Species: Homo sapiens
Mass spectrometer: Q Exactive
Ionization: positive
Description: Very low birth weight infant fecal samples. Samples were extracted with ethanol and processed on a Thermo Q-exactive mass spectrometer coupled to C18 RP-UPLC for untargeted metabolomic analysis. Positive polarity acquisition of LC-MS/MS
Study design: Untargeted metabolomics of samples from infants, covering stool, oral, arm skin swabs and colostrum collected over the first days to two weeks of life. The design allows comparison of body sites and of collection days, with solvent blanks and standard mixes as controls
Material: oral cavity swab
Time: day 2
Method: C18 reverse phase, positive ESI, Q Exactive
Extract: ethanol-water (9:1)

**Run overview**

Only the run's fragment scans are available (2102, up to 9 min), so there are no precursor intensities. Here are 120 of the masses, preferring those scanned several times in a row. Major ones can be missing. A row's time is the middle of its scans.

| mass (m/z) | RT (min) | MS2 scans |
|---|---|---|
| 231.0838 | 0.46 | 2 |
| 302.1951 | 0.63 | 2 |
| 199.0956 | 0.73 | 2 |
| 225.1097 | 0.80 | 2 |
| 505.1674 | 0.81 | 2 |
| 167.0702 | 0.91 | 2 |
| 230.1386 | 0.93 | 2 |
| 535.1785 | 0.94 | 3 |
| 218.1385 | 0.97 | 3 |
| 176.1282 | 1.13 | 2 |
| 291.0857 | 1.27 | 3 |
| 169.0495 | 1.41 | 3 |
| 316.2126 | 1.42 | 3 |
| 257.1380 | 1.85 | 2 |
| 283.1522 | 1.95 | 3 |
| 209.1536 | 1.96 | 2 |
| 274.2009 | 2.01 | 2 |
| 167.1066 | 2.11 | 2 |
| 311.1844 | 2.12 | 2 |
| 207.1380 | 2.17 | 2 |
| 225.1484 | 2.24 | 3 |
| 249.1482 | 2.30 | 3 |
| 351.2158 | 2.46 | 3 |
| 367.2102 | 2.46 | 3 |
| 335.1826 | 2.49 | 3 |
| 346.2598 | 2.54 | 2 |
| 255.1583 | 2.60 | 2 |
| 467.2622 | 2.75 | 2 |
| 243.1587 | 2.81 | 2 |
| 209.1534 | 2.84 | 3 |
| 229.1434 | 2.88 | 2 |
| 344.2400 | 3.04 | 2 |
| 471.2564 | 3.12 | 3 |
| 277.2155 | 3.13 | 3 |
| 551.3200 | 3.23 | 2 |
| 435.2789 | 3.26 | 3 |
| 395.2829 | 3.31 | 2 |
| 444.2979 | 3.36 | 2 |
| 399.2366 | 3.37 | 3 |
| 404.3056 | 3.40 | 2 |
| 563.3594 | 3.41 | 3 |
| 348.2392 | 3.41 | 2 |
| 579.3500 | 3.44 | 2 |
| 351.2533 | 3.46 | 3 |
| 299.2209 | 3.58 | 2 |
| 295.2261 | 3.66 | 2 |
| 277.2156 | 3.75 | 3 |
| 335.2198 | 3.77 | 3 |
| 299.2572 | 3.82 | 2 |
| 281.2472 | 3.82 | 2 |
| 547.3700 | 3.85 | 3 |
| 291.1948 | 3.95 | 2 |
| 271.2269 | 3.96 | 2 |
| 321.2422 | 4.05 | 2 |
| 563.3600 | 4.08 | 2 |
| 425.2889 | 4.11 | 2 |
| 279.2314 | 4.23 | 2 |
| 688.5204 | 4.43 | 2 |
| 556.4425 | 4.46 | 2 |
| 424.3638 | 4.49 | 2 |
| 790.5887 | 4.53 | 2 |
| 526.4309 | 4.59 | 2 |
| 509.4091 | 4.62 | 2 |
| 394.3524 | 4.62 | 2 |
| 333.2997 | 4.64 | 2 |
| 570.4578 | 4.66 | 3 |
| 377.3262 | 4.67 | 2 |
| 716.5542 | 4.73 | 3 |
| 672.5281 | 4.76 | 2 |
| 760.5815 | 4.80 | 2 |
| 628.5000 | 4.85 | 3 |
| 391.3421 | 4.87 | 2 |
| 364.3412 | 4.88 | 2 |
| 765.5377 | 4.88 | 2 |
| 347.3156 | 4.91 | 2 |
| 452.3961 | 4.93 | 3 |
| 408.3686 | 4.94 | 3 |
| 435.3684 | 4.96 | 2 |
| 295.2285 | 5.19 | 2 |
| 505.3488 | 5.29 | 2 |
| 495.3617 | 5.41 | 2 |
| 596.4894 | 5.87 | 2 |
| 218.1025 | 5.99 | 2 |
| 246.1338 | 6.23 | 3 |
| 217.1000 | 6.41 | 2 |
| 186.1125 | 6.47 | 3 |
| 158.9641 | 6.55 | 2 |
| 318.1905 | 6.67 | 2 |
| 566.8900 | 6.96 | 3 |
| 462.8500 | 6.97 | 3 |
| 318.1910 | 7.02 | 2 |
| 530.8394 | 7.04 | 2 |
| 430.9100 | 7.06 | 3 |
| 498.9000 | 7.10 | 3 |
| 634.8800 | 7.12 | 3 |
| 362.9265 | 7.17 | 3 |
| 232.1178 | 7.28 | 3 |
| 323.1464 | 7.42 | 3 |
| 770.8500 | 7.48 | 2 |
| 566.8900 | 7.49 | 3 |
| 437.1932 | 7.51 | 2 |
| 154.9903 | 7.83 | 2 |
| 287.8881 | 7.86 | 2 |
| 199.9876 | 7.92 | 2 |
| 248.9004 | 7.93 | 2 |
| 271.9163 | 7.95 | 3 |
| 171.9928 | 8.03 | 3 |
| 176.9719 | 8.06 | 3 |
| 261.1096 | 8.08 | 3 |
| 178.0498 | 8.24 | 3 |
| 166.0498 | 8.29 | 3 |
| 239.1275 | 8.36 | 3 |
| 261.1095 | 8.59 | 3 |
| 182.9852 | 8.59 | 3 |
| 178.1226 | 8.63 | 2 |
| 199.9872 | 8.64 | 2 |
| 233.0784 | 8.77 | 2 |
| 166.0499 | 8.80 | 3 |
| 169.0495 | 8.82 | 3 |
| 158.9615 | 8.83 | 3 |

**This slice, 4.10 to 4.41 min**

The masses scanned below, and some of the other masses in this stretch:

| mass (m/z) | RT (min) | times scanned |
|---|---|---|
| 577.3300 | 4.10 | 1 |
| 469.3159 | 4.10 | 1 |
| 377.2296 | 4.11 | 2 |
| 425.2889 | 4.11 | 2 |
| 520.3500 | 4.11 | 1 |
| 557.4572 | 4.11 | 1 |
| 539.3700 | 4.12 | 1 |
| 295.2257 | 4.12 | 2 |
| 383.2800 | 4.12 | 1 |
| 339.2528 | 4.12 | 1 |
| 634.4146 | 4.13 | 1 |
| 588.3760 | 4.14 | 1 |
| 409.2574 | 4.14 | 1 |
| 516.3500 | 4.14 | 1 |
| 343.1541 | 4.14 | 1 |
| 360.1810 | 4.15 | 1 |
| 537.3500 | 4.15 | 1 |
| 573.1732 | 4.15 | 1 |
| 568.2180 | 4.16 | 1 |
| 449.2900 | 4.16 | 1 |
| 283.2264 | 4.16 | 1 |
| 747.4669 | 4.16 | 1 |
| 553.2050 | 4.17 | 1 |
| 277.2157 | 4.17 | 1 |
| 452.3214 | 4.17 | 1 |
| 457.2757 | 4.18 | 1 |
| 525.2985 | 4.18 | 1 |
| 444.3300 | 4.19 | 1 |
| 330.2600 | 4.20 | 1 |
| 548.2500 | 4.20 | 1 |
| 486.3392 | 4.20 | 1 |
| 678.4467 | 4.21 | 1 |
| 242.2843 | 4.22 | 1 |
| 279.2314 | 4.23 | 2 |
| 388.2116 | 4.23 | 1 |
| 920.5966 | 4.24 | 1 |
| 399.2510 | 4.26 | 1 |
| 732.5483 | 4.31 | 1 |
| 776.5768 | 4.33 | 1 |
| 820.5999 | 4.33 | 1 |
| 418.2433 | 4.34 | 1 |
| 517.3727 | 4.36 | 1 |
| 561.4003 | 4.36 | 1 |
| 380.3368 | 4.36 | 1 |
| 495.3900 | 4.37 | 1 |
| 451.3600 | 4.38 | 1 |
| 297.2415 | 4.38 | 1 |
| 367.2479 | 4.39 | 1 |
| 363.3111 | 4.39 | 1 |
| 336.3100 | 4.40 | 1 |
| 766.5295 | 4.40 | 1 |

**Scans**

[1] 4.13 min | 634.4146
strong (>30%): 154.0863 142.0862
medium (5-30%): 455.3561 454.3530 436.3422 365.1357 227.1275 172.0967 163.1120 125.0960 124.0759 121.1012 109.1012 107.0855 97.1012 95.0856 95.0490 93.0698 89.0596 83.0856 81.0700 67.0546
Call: Mass differences fit C6H12O6 to 454.3530. Small ions: 109.1012 C8H13+, 107.0855 C8H11+, 97.1012 C7H13+, 95.0856 C7H11+, 93.0698 C7H9+, 89.0596 C4H9O2+, 83.0856 C6H11+, 81.0700 C6H9+, 67.0546 C5H7+. Formula candidates: C32H60NO11+ 0.37. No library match.

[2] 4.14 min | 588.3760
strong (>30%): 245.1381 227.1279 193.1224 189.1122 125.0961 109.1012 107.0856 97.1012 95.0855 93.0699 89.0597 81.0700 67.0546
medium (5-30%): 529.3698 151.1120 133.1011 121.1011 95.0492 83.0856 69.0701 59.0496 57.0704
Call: C30H54NO10+; most likely C30H50O10 as [M+NH4]+. No structure assigned. A better scan would help confirm this.
Peaks: 57.0704: C4H9+; 59.0496: C3H7O+; 67.0546: C5H7+; 69.0701: C5H9+; 81.0700: C6H9+; 83.0856: C6H11+; 89.0597: C4H9O2+; 93.0699: C7H9+; 95.0492: C6H7O+; 95.0855: C7H11+; 97.1012: C7H13+; 107.0856: C8H11+; 109.1012: C8H13+; 151.1120: C10H15O+; 189.1122: C9H17O4+; 193.1224: C12H17O2+; 227.1279: C12H19O4+; 245.1381: C12H21O5+

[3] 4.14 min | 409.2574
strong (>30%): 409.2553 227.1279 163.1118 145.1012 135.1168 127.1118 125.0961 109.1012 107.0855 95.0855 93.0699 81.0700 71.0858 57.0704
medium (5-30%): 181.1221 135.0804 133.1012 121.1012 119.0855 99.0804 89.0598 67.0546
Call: Ion formula probably C21H38NaO6+. Another ion of the same compound would help confirm this.
Peaks: 57.0704: C4H9+; 67.0546: C5H7+; 71.0858: C5H11+; 81.0700: C6H9+; 93.0699: C7H9+; 95.0855: C7H11+; 99.0804: C6H11O+; 107.0855: C8H11+; 109.1012: C8H13+; 119.0855: C9H11+; 127.1118: C8H15O+; 135.1168: C10H15+; 145.1012: C11H13+; 163.1118: C11H15O+; 181.1221: C11H17O2+; 227.1279: C12H19O4+ (loss of C9H19NaO2); 409.2553: precursor

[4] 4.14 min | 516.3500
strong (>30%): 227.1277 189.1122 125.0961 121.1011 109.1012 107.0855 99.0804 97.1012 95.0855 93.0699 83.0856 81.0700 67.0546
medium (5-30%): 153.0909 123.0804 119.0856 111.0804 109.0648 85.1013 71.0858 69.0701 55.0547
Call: Small ions: 119.0856 C9H11+, 109.1012 C8H13+, 107.0855 C8H11+, 97.1012 C7H13+, 95.0855 C7H11+, 93.0699 C7H9+, 85.1013 C6H13+, 83.0856 C6H11+, 81.0700 C6H9+, 71.0858 C5H11+, 69.0701 C5H9+, 67.0546 C5H7+, 55.0547 C4H7+. Formula candidates: C27H50NO8+ 0.16. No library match.

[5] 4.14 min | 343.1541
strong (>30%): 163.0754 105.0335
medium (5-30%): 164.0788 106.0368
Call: [M+H]+ of C20H22O5; best candidate, uncertain: Di(propylene glycol) dibenzoate, CC(COCC(C)OC(=O)c1ccccc1)OC(=O)c1ccccc1. Likely class: Benzene and substituted derivatives.
Chance of each structure for C20H22O5 [M+H]+: Di(propylene glycol) dibenzoate, CC(COCC(C)OC(=O)c1ccccc1)OC(=O)c1ccccc1: 0.61; 2-(2-benzoyloxypropoxy)propyl benzoate, CC(COC(=O)c1ccccc1)OCC(C)OC(=O)c1ccccc1: 0.11; 3-(3-benzoyloxypropoxy)propyl benzoate, O=C(OCCCOCCCOC(=O)c1ccccc1)c1ccccc1: 0.10; 2-(1-benzoyloxypropan-2-yloxy)propyl benzoate, CC(COC(=O)c1ccccc1)OC(C)COC(=O)c1ccccc1: 0.09; none of these: 0.09
Peaks: 105.0335: C7H5O+; 163.0754: C10H11O2+ (loss of C10H12O3)

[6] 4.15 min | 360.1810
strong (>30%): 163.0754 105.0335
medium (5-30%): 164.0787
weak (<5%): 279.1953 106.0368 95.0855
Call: [M+NH4]+ of C20H22O5; best candidate, uncertain: Di(propylene glycol) dibenzoate, CC(COCC(C)OC(=O)c1ccccc1)OC(=O)c1ccccc1. Likely class: Benzene and substituted derivatives.
Chance of each structure for C20H22O5 [M+NH4]+: Di(propylene glycol) dibenzoate, CC(COCC(C)OC(=O)c1ccccc1)OC(=O)c1ccccc1: 0.62; 2-(2-benzoyloxypropoxy)propyl benzoate, CC(COC(=O)c1ccccc1)OCC(C)OC(=O)c1ccccc1: 0.14; 2-(1-benzoyloxypropan-2-yloxy)propyl benzoate, CC(COC(=O)c1ccccc1)OC(C)COC(=O)c1ccccc1: 0.06; 3-(3-benzoyloxypropoxy)propyl benzoate, O=C(OCCCOCCCOC(=O)c1ccccc1)c1ccccc1: 0.04; none of these: 0.14
Peaks: 105.0335: C7H5O+; 163.0754: C10H11O2+ (loss of C10H15NO3)

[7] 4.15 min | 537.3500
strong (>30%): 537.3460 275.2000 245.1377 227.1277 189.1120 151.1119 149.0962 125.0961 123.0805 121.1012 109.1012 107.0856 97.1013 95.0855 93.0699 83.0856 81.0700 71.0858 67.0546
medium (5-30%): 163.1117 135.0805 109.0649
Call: Small ions: 109.1012 C8H13+, 107.0856 C8H11+, 97.1013 C7H13+, 95.0855 C7H11+, 93.0699 C7H9+, 83.0856 C6H11+, 81.0700 C6H9+, 71.0858 C5H11+, 67.0546 C5H7+. No formula scored well. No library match.

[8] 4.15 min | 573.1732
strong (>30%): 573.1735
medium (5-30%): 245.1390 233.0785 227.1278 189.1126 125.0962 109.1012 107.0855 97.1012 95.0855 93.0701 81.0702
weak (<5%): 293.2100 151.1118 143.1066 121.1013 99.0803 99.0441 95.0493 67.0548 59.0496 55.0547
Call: C30H30NaO10+; most likely C30H30O10 as [M+Na]+. No structure assigned. A better scan would help confirm this.
Chance of each structure for C30H30O10 [M+Na]+: O=C(OCCOCCOC(=O)c1ccccc1C(=O)OCCOCCOC(=O)c1ccccc1)c1ccccc1 (in silico): 0.16; none of these: 0.84
Peaks: 55.0547: C4H7+; 59.0496: C3H7O+; 67.0548: C5H7+; 81.0702: C6H9+; 93.0701: C7H9+; 95.0493: C6H7O+; 95.0855: C7H11+; 97.1012: C7H13+; 99.0441: C5H7O2+; 99.0803: C6H11O+; 107.0855: C8H11+; 109.1012: C8H13+; 143.1066: C8H15O2+; 151.1118: C10H15O+; 189.1126: C9H17O4+; 227.1278: C12H19O4+; 233.0785: C11H14NaO4+; 245.1390: C12H21O5+; 573.1735: precursor

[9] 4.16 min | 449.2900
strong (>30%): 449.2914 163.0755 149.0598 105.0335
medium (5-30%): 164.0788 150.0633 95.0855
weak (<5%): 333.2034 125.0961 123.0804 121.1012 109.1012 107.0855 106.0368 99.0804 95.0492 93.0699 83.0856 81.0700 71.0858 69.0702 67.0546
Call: Ion formula probably C24H42NaO6+.
Peaks: 71.0858: C5H11+; 81.0700: C6H9+; 95.0855: C7H11+; 99.0804: C6H11O+; 105.0335: C7H5O+; 107.0855: C8H11+; 109.1012: C8H13+; 149.0598: C9H9O2+; 163.0755: C10H11O2+; 449.2914: precursor

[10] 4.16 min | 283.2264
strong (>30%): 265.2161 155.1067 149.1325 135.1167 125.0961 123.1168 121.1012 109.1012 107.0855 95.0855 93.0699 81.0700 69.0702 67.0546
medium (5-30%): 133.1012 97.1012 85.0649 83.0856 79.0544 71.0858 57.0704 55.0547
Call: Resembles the [M+H]+ spectrum of FA 18:2;O (m/z 297.2424); the precursor differs by -CH2. Ion C17H31O3+, neutral C17H30O3. Likely change: one CH2 fewer (demethylated form or lower homolog). Treat the relationship as a lead only.
Peaks: 55.0547: C4H7+; 57.0704: C4H9+; 67.0546: C5H7+; 69.0702: C5H9+; 71.0858: C5H11+; 79.0544: C6H7+; 81.0700: C6H9+; 83.0856: C6H11+; 85.0649: C5H9O+ (loss of C12H22O2); 93.0699: C7H9+ (loss of C10H22O3); 95.0855: C7H11+ (loss of C10H20O3); 97.1012: C7H13+ (loss of C10H18O3); 107.0855: C8H11+ (loss of C9H20O3); 109.1012: C8H13+ (loss of C9H18O3); 123.1168: C9H15+ (loss of C8H16O3); 135.1167: C10H15+ (loss of C7H16O3); 149.1325: C11H17+ (loss of C6H14O3); 265.2161: C17H29O2+ (loss of H2O)

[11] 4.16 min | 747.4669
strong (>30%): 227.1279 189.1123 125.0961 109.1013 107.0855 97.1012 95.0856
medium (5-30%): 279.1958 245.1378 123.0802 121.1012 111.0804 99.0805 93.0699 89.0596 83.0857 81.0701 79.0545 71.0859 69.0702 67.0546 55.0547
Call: Small ions: 109.1013 C8H13+, 107.0855 C8H11+, 97.1012 C7H13+, 95.0856 C7H11+, 93.0699 C7H9+, 89.0596 C4H9O2+, 83.0857 C6H11+, 81.0701 C6H9+, 79.0545 C6H7+, 71.0859 C5H11+, 69.0702 C5H9+, 67.0546 C5H7+, 55.0547 C4H7+. Possible markers: 89.0596 (polyethylene glycol unit). Formula candidates: C42H67O11+ 0.21. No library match.

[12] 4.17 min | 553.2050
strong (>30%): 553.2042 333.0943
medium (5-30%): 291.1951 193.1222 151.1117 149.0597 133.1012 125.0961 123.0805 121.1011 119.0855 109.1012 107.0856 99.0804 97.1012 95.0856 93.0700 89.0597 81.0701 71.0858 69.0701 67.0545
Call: Ion formula probably C28H34NaO10+. A better scan would help confirm this.
Peaks: 67.0545: C5H7+; 69.0701: C5H9+; 71.0858: C5H11+; 81.0701: C6H9+; 89.0597: C4H9O2+; 93.0700: C7H9+; 95.0856: C7H11+; 97.1012: C7H13+; 99.0804: C6H11O+; 107.0856: C8H11+; 109.1012: C8H13+; 119.0855: C9H11+; 149.0597: C9H9O2+; 151.1117: C10H15O+; 193.1222: C12H17O2+; 333.0943: C15H18NaO7+; 553.2042: precursor

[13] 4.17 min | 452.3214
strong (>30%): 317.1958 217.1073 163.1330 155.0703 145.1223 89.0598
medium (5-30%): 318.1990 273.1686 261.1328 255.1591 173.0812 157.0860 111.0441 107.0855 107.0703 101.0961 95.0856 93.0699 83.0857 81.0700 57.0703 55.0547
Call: [M+NH4]+ of C22H42O8; best candidate, uncertain: Bis[2-(2-butoxyethoxy)ethyl] hexandioate, CCCCOCCOCCOC(=O)CCCCC(=O)OCCOCCOCCCC.
Chance of each structure for C22H42O8 [M+NH4]+: Bis[2-(2-butoxyethoxy)ethyl] hexandioate, CCCCOCCOCCOC(=O)CCCCC(=O)OCCOCCOCCCC: 0.69; bis[2-(2-butoxyethoxy)ethyl] 2-propylpropanedioate, CCCCOCCOCCOC(=O)C(CCC)C(=O)OCCOCCOCCCC: 0.03; none of these: 0.28
Peaks: 55.0547: C4H7+; 57.0703: C4H9+; 81.0700: C6H9+; 83.0857: C6H11+; 89.0598: C4H9O2+; 93.0699: C7H9+; 95.0856: C7H11+; 101.0961: C6H13O+; 107.0703: C4H11O3+; 107.0855: C8H11+; 111.0441: C6H7O2+; 145.1223: C8H17O2+; 155.0703: C8H11O3+; 157.0860: C8H13O3+; 163.1330: C8H19O3+; 173.0812: C8H13O4+; 217.1073: C10H17O5+

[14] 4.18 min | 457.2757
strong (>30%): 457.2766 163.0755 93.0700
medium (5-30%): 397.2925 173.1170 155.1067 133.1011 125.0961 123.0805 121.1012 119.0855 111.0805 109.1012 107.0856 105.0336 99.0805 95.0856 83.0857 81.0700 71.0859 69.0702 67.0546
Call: Elutes with scan 13, and together they fit one molecule, C22H42O8, as [M+NH4]+ there and [M+Na]+ here. Tentatively Bis[2-(2-butoxyethoxy)ethyl] hexandioate, CCCCOCCOCCOC(=O)CCCCC(=O)OCCOCCOCCCC or a related isomer (C22H42O8, [M+Na]+). Another ion of the same compound would help confirm this.
Peaks: 67.0546: C5H7+; 69.0702: C5H9+; 71.0859: C5H11+; 81.0700: C6H9+; 83.0857: C6H11+; 93.0700: C7H9+; 95.0856: C7H11+; 99.0805: C6H11O+; 105.0336: C7H5O+; 107.0856: C8H11+; 109.1012: C8H13+; 111.0805: C7H11O+; 119.0855: C9H11+; 155.1067: C9H15O2+; 163.0755: C10H11O2+; 173.1170: C9H17O3+; 457.2766: precursor

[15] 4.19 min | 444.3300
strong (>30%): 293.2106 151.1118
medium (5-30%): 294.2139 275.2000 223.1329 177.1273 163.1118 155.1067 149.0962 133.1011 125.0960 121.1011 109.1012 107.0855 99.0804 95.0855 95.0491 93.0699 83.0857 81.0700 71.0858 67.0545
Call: Ion formula probably C24H46NO6+. A better scan would help confirm this. Much of the strong signal is not assigned to this ion.

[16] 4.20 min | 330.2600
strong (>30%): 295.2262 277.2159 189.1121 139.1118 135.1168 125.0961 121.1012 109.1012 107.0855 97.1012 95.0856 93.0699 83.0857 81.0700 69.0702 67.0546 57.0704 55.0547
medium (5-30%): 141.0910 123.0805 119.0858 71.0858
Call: Small ions: 119.0858 C9H11+, 109.1012 C8H13+, 107.0855 C8H11+, 97.1012 C7H13+, 95.0856 C7H11+, 93.0699 C7H9+, 83.0857 C6H11+, 81.0700 C6H9+, 71.0858 C5H11+, 69.0702 C5H9+, 67.0546 C5H7+, 57.0704 C4H9+, 55.0547 C4H7+. No formula scored well. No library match.

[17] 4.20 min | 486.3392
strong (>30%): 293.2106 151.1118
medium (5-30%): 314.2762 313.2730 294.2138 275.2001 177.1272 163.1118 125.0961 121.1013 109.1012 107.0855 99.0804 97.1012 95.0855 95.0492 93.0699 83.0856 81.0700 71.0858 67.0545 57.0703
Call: Small ions: 109.1012 C8H13+, 107.0855 C8H11+, 97.1012 C7H13+, 95.0855 C7H11+, 93.0699 C7H9+, 83.0856 C6H11+, 81.0700 C6H9+, 71.0858 C5H11+, 67.0545 C5H7+, 57.0703 C4H9+. No formula scored well. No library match.

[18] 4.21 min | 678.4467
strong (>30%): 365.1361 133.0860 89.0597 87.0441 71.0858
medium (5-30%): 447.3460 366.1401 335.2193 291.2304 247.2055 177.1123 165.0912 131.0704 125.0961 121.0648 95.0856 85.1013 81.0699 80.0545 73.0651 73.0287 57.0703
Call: C34H64NO12+; most likely C34H60O12 as [M+NH4]+. No structure assigned. A better scan would help confirm this.
Chance of each structure for C34H60O12 [M+NH4]+: CCCCCCCCCc1ccc(OCCOCCOCCOCCOCCOCCOCCOCCOCCOC(=O)O)cc1 (in silico): 0.06; CCCCCCCCc1ccc(OCCOCCOCCOCCOCCOCCOCCOCCOCCOCC(=O)O)cc1: 0.03; CCCCCCCC(=O)c1ccc(OCCOCCOCCOCCOCCOCCOCCOCCOCCOCCO)cc1: 0.03; none of these: 0.88
Peaks: 57.0703: C4H9+; 71.0858: C5H11+; 73.0287: C3H5O2+; 73.0651: C4H9O+; 81.0699: C6H9+; 85.1013: C6H13+; 87.0441: C4H7O2+; 89.0597: C4H9O2+; 95.0856: C7H11+; 121.0648: C8H9O+; 131.0704: C6H11O3+; 165.0912: C10H13O2+; 177.1123: C8H17O4+; 247.2055: C17H27O+; 291.2304: C19H31O2+; 365.1361: C22H21O5+

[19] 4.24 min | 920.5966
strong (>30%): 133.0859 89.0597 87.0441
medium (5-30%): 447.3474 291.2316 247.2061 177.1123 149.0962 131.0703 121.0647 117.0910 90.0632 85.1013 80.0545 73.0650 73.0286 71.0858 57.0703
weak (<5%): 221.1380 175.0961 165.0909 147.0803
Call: Small ions: 89.0597 C4H9O2+, 87.0441 C4H7O2+, 85.1013 C6H13+, 73.0286 C3H5O2+, 71.0858 C5H11+, 57.0703 C4H9+. Possible markers: 89.0597 (polyethylene glycol unit). No formula scored well. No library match.

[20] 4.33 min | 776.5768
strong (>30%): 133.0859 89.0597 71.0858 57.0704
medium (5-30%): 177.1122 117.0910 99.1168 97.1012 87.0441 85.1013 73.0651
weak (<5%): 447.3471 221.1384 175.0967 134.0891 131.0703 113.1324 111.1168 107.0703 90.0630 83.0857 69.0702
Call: C38H82NO14+; most likely C38H78O14 as [M+NH4]+. No structure assigned. Likely class: Organooxygen compounds.
Peaks: 57.0704: C4H9+; 69.0702: C5H9+; 71.0858: C5H11+; 73.0651: C4H9O+; 85.1013: C6H13+; 87.0441: C4H7O2+; 89.0597: C4H9O2+; 97.1012: C7H13+; 99.1168: C7H15+; 111.1168: C8H15+; 117.0910: C6H13O2+; 131.0703: C6H11O3+; 177.1122: C8H17O4+

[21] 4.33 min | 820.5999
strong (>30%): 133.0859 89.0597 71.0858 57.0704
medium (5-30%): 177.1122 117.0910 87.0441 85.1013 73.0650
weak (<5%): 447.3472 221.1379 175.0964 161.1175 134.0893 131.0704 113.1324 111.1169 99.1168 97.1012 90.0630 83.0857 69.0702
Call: C40H86NO15+; most likely C40H82O15 as [M+NH4]+. No structure assigned.
Chance of each structure for C40H82O15 [M+NH4]+: CCCCCCCCCCCCOCCOCCOCCOCCOCCOCCOCCOCCOCCOCCOCCOCCOCCOCCO: 0.42; none of these: 0.58
Peaks: 57.0704: C4H9+; 69.0702: C5H9+; 71.0858: C5H11+; 73.0650: C4H9O+; 85.1013: C6H13+; 87.0441: C4H7O2+; 89.0597: C4H9O2+; 97.1012: C7H13+; 99.1168: C7H15+; 111.1169: C8H15+; 117.0910: C6H13O2+; 131.0704: C6H11O3+; 177.1122: C8H17O4+; 447.3472: C28H47O4+

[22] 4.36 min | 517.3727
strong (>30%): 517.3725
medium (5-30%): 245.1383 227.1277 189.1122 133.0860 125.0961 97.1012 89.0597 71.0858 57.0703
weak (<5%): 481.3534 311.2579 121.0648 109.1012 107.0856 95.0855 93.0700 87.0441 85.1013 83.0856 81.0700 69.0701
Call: Ion formula probably C28H53O8+.
Peaks: 57.0703: C4H9+; 69.0701: C5H9+; 71.0858: C5H11+; 81.0700: C6H9+; 83.0856: C6H11+; 85.1013: C6H13+; 87.0441: C4H7O2+; 93.0700: C7H9+; 95.0855: C7H11+; 97.1012: C7H13+; 107.0856: C8H11+; 109.1012: C8H13+; 121.0648: C8H9O+; 189.1122: C9H17O4+; 227.1277: C12H19O4+; 245.1383: C12H21O5+; 311.2579: C19H35O3+; 481.3534: C28H49O6+ (loss of 2 H2O); 517.3725: precursor

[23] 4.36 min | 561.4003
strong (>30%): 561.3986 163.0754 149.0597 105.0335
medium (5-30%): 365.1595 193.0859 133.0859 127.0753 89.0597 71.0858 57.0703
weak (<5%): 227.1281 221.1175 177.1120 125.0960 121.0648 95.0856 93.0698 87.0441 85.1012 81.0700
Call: Tentatively Octaethylene glycol monododecyl ether, CCCCCCCCCCCCOCCOCCOCCOCCOCCOCCOCCOCCO or a related isomer (C28H58O9, [M+Na]+). Likely class: Organooxygen compounds. Another ion of the same compound would help confirm this.
Peaks: 57.0703: C4H9+; 71.0858: C5H11+; 89.0597: C4H9O2+; 105.0335: C7H5O+; 127.0753: C7H11O2+; 149.0597: C9H9O2+; 163.0754: C10H11O2+; 193.0859: C11H13O3+; 561.3986: precursor

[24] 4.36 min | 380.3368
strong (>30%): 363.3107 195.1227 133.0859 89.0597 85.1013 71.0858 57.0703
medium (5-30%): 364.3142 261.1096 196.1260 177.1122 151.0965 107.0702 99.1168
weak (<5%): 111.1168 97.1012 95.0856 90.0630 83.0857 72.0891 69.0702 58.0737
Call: Likely 3,6,9,12-Tetraoxatetracosan-1-ol, CCCCCCCCCCCCOCCOCCOCCOCCO or a close isomer (C20H42O5, [M+NH4]+). Likely class: Organooxygen compounds.
Peaks: 57.0703: C4H9+; 71.0858: C5H11+; 85.1013: C6H13+; 97.1012: C7H13+; 99.1168: C7H15+; 107.0702: C4H11O3+; 151.0965: C6H15O4+; 195.1227: C8H19O5+ (loss of C12H27N); 363.3107: C20H43O5+ (loss of NH3)

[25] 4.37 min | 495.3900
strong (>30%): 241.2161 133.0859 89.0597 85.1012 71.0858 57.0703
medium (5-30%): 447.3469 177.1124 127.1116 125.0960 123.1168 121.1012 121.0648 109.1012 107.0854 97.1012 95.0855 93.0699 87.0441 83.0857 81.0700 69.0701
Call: The ion is C26H55O8+. Another ion of the same compound would help confirm this.
Peaks: 57.0703: C4H9+; 69.0701: C5H9+; 71.0858: C5H11+; 81.0700: C6H9+; 83.0857: C6H11+; 85.1012: C6H13+; 87.0441: C4H7O2+; 89.0597: C4H9O2+; 93.0699: C7H9+; 95.0855: C7H11+; 97.1012: C7H13+; 107.0854: C8H11+; 109.1012: C8H13+; 121.0648: C8H9O+; 123.1168: C9H15+; 127.1116: C8H15O+; 177.1124: C8H17O4+; 241.2161: C15H29O2+

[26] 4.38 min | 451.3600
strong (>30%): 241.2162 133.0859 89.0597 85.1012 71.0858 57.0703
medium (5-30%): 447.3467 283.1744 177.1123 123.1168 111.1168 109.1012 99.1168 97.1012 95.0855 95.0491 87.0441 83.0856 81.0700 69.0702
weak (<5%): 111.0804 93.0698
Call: The ion is C24H51O7+. Likely class: Organooxygen compounds.
Peaks: 57.0703: C4H9+; 69.0702: C5H9+; 71.0858: C5H11+; 81.0700: C6H9+; 83.0856: C6H11+; 85.1012: C6H13+; 87.0441: C4H7O2+; 93.0698: C7H9+; 95.0491: C6H7O+; 95.0855: C7H11+; 97.1012: C7H13+; 99.1168: C7H15+; 109.1012: C8H13+; 111.0804: C7H11O+; 111.1168: C8H15+; 123.1168: C9H15+; 241.2162: C15H29O2+; 283.1744: C12H27O7+ (loss of C12H24)

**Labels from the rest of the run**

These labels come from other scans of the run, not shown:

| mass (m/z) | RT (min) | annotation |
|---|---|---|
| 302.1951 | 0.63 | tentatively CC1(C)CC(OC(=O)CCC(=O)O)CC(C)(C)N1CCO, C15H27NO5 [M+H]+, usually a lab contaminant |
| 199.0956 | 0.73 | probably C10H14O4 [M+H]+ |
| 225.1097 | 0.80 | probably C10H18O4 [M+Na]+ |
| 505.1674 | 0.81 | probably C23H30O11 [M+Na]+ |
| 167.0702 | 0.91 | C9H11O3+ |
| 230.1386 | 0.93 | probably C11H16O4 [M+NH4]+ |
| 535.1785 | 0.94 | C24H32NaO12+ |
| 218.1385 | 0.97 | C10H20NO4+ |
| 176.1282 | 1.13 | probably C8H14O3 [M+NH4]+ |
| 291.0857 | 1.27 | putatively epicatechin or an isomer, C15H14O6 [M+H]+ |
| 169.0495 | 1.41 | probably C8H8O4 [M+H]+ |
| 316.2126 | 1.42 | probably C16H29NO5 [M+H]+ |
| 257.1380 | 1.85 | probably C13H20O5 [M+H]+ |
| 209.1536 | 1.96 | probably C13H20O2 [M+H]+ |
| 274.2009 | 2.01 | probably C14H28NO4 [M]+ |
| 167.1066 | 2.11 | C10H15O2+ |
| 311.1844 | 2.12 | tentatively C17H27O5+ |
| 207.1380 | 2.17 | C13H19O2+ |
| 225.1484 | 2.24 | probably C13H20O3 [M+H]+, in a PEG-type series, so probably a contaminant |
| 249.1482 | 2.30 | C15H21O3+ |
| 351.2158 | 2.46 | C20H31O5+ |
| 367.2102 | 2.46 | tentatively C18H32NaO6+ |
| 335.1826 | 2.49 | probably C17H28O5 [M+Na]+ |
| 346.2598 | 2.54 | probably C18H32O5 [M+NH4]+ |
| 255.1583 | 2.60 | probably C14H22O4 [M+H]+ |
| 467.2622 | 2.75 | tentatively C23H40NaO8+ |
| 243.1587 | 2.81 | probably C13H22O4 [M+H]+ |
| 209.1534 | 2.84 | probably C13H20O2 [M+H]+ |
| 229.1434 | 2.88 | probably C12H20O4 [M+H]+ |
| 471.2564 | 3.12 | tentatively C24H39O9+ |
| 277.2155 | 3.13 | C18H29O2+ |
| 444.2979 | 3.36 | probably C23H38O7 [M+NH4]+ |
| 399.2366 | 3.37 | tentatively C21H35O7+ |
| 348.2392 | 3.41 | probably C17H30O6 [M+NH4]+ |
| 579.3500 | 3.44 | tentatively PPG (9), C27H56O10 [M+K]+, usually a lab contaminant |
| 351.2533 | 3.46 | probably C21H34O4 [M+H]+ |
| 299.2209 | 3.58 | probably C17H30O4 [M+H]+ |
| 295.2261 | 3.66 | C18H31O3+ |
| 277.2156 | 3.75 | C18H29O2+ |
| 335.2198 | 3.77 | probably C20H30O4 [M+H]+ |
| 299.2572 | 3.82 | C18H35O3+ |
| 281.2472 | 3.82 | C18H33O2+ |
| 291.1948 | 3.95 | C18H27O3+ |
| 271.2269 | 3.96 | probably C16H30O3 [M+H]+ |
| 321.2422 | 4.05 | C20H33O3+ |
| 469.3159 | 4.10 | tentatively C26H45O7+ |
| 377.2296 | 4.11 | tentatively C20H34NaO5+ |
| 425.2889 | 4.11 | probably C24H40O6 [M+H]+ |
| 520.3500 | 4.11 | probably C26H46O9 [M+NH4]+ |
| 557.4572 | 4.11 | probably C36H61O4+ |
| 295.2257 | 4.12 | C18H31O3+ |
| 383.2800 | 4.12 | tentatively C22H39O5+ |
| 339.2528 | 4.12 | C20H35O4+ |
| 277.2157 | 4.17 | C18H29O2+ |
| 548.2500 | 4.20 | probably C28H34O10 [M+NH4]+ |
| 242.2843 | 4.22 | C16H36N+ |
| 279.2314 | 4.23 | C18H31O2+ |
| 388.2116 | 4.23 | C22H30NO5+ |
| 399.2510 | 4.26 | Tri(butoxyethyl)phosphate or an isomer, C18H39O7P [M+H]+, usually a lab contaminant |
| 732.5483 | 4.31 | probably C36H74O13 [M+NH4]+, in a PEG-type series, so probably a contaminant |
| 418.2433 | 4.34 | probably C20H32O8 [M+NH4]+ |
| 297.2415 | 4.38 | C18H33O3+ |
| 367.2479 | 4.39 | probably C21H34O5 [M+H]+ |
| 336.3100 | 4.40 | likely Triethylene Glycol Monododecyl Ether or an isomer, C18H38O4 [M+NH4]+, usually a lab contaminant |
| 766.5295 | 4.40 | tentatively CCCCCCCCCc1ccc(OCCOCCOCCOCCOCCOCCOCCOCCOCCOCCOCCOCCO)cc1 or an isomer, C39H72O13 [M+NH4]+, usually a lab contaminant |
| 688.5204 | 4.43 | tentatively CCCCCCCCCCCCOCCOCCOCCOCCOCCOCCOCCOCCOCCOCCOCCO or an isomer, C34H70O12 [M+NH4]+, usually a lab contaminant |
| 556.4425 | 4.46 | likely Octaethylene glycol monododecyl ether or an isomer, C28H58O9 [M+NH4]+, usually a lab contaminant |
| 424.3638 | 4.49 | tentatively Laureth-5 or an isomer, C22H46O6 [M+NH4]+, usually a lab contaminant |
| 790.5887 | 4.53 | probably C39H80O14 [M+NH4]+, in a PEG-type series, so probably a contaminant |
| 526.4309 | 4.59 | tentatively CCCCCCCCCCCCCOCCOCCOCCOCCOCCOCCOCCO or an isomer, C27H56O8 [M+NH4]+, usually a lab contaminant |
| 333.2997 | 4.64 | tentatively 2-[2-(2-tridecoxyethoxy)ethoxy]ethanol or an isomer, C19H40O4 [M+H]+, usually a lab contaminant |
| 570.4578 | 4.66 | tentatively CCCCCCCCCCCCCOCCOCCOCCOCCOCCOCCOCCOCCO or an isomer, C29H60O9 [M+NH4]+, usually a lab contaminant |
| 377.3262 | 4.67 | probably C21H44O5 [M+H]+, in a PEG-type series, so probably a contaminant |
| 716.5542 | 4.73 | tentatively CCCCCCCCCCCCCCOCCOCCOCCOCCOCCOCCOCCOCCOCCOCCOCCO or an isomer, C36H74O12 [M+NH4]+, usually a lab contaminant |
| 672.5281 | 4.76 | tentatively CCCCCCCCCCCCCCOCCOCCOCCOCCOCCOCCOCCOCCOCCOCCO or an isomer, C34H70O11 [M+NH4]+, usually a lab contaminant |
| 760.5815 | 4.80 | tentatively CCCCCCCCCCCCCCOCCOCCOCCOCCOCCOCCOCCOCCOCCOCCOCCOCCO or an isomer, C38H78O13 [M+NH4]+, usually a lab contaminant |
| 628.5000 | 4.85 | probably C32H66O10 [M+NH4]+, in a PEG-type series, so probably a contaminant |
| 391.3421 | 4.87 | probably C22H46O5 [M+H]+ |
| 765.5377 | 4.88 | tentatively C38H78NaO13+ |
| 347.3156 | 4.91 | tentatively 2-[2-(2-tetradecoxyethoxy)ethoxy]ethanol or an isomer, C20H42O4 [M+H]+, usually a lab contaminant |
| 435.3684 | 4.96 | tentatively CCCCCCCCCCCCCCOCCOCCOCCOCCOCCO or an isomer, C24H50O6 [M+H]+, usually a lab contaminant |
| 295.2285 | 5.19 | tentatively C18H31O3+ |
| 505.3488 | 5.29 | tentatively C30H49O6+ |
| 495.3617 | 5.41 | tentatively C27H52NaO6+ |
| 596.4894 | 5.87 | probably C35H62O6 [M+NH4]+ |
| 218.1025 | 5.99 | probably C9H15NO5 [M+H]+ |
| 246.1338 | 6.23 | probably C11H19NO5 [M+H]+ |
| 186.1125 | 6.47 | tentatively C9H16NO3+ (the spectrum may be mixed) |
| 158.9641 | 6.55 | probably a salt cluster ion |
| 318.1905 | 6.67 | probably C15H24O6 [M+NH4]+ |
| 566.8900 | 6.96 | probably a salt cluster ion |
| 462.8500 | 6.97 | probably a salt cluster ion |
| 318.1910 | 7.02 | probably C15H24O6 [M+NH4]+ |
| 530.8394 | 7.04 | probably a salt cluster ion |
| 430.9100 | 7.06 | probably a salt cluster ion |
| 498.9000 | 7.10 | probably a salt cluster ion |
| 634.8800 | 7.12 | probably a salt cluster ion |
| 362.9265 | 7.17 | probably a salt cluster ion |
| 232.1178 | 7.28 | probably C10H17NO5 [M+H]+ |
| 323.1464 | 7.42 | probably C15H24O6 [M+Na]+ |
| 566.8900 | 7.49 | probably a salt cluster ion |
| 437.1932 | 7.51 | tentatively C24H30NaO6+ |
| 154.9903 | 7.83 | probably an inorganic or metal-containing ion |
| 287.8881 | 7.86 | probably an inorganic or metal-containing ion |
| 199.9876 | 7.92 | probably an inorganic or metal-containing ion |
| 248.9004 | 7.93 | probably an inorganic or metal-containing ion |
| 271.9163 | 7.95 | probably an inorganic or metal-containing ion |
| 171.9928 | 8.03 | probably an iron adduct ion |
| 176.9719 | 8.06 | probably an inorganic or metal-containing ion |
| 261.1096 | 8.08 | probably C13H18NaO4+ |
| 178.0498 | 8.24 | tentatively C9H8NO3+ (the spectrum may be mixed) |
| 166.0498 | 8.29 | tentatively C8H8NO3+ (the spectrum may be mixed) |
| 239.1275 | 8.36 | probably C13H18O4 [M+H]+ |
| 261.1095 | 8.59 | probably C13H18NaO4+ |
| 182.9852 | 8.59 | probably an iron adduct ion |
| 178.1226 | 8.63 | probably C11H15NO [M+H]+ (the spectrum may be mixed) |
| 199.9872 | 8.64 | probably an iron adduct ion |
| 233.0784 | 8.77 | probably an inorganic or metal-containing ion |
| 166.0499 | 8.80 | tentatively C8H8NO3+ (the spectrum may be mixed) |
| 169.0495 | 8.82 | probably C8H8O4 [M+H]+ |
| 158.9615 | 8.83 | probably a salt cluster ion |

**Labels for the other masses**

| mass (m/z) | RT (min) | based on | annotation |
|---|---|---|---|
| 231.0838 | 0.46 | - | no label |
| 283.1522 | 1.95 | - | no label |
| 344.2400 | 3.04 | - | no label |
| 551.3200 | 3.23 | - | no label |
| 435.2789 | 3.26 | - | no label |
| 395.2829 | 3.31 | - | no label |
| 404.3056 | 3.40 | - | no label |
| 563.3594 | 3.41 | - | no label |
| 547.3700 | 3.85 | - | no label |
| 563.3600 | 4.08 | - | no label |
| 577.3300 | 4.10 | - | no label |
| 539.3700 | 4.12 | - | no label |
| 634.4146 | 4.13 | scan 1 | no label |
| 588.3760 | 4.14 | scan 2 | probably C30H50O10 [M+NH4]+ |
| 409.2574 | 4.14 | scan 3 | tentatively C21H38NaO6+ |
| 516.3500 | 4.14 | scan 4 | no label |
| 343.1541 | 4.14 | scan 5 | tentatively Di(propylene glycol) dibenzoate, C20H22O5 [M+H]+, usually a lab contaminant |
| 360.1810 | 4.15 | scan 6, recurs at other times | tentatively Di(propylene glycol) dibenzoate, C20H22O5 [M+NH4]+, usually a lab contaminant (perhaps background, or a peak's tail) |
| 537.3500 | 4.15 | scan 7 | no label |
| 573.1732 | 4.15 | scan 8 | probably C30H30O10 [M+Na]+ |
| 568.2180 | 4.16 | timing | probably [M+NH4]+ of the molecule that gives 573.1732 (C30H30O10) |
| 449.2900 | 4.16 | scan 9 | tentatively C24H42NaO6+ |
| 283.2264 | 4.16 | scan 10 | probably C17H30O3 [M+H]+ |
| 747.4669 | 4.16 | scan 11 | no label |
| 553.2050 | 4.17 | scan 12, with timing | probably [M+Na]+ of the molecule that gives 548.2500 (C28H34O10) |
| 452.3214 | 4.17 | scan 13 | tentatively Bis[2-(2-butoxyethoxy)ethyl] hexandioate, C22H42O8 [M+NH4]+, usually a lab contaminant |
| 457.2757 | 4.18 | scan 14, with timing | probably [M+Na]+ of the molecule that gives 452.3214 (tentatively Bis[2-(2-butoxyethoxy)ethyl] hexandioate), usually a lab contaminant |
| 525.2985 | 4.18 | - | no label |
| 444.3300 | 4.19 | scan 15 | tentatively C24H46NO6+ (the spectrum may be mixed) |
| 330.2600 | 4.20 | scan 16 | no label |
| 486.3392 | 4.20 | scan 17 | no label |
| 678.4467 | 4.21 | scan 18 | probably C34H60O12 [M+NH4]+ |
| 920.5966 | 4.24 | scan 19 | no label |
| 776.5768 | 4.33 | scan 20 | probably C38H78O14 [M+NH4]+, in a PEG-type series, so probably a contaminant |
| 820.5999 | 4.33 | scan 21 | probably C40H82O15 [M+NH4]+, in a PEG-type series, so probably a contaminant |
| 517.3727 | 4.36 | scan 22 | tentatively C28H53O8+ |
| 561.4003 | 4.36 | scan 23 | tentatively Octaethylene glycol monododecyl ether or an isomer, C28H58O9 [M+Na]+, usually a lab contaminant |
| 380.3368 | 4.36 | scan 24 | likely 3,6,9,12-Tetraoxatetracosan-1-ol or an isomer, C20H42O5 [M+NH4]+, usually a lab contaminant |
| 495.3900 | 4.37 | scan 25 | probably C26H55O8+ |
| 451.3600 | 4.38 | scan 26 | C24H51O7+ |
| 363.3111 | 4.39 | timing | probably [M+H]+ of the molecule that gives 380.3368 (likely 3,6,9,12-Tetraoxatetracosan-1-ol or an isomer), usually a lab contaminant |
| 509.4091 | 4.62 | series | likely a PEG-type polymer or detergent, in a series with steps of C2H4O |
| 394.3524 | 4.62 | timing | probably [M+NH4]+ of the molecule that gives 377.3262 (C21H44O5), in a PEG-type series, so probably a contaminant |
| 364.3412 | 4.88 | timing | probably [M+NH4]+ of the molecule that gives 347.3156 (tentatively 2-[2-(2-tetradecoxyethoxy)ethoxy]ethanol or an isomer), usually a lab contaminant |
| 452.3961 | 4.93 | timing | probably [M+NH4]+ of the molecule that gives 435.3684 (tentatively CCCCCCCCCCCCCCOCCOCCOCCOCCOCCO or an isomer), usually a lab contaminant |
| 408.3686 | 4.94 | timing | probably [M+NH4]+ of the molecule that gives 391.3421 (C22H46O5) |
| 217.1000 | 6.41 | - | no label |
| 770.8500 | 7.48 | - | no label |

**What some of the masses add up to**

- At 4.15 min, 2 masses probably come from one molecule, C30H30O10: 573.1732 [M+Na]+ and 568.2180 [M+NH4]+.
- At 4.17 min, 2 masses probably come from one molecule, tentatively Bis[2-(2-butoxyethoxy)ethyl] hexandioate (C22H42O8), usually a lab contaminant: 452.3214 [M+NH4]+ and 457.2757 [M+Na]+.
- At 4.20 min, 2 masses probably come from one molecule, C28H34O10: 548.2500 [M+NH4]+ and 553.2050 [M+Na]+.
- At 4.36 min, 2 masses probably come from one molecule, likely 3,6,9,12-Tetraoxatetracosan-1-ol or an isomer (C20H42O5), usually a lab contaminant: 380.3368 [M+NH4]+ and 363.3111 [M+H]+.
- At 4.67 min, 2 masses probably come from one molecule, C21H44O5, in a PEG-type series, so probably a contaminant: 377.3262 [M+H]+ and 394.3524 [M+NH4]+.
- At 4.87 min, 2 masses probably come from one molecule, C22H46O5: 391.3421 [M+H]+ and 408.3686 [M+NH4]+.
- At 4.91 min, 2 masses probably come from one molecule, tentatively 2-[2-(2-tetradecoxyethoxy)ethoxy]ethanol or an isomer (C20H42O4), usually a lab contaminant: 347.3156 [M+H]+ and 364.3412 [M+NH4]+.
- At 4.96 min, 2 masses probably come from one molecule, tentatively CCCCCCCCCCCCCCOCCOCCOCCOCCOCCO or an isomer (C24H50O6), usually a lab contaminant: 435.3684 [M+H]+ and 452.3961 [M+NH4]+.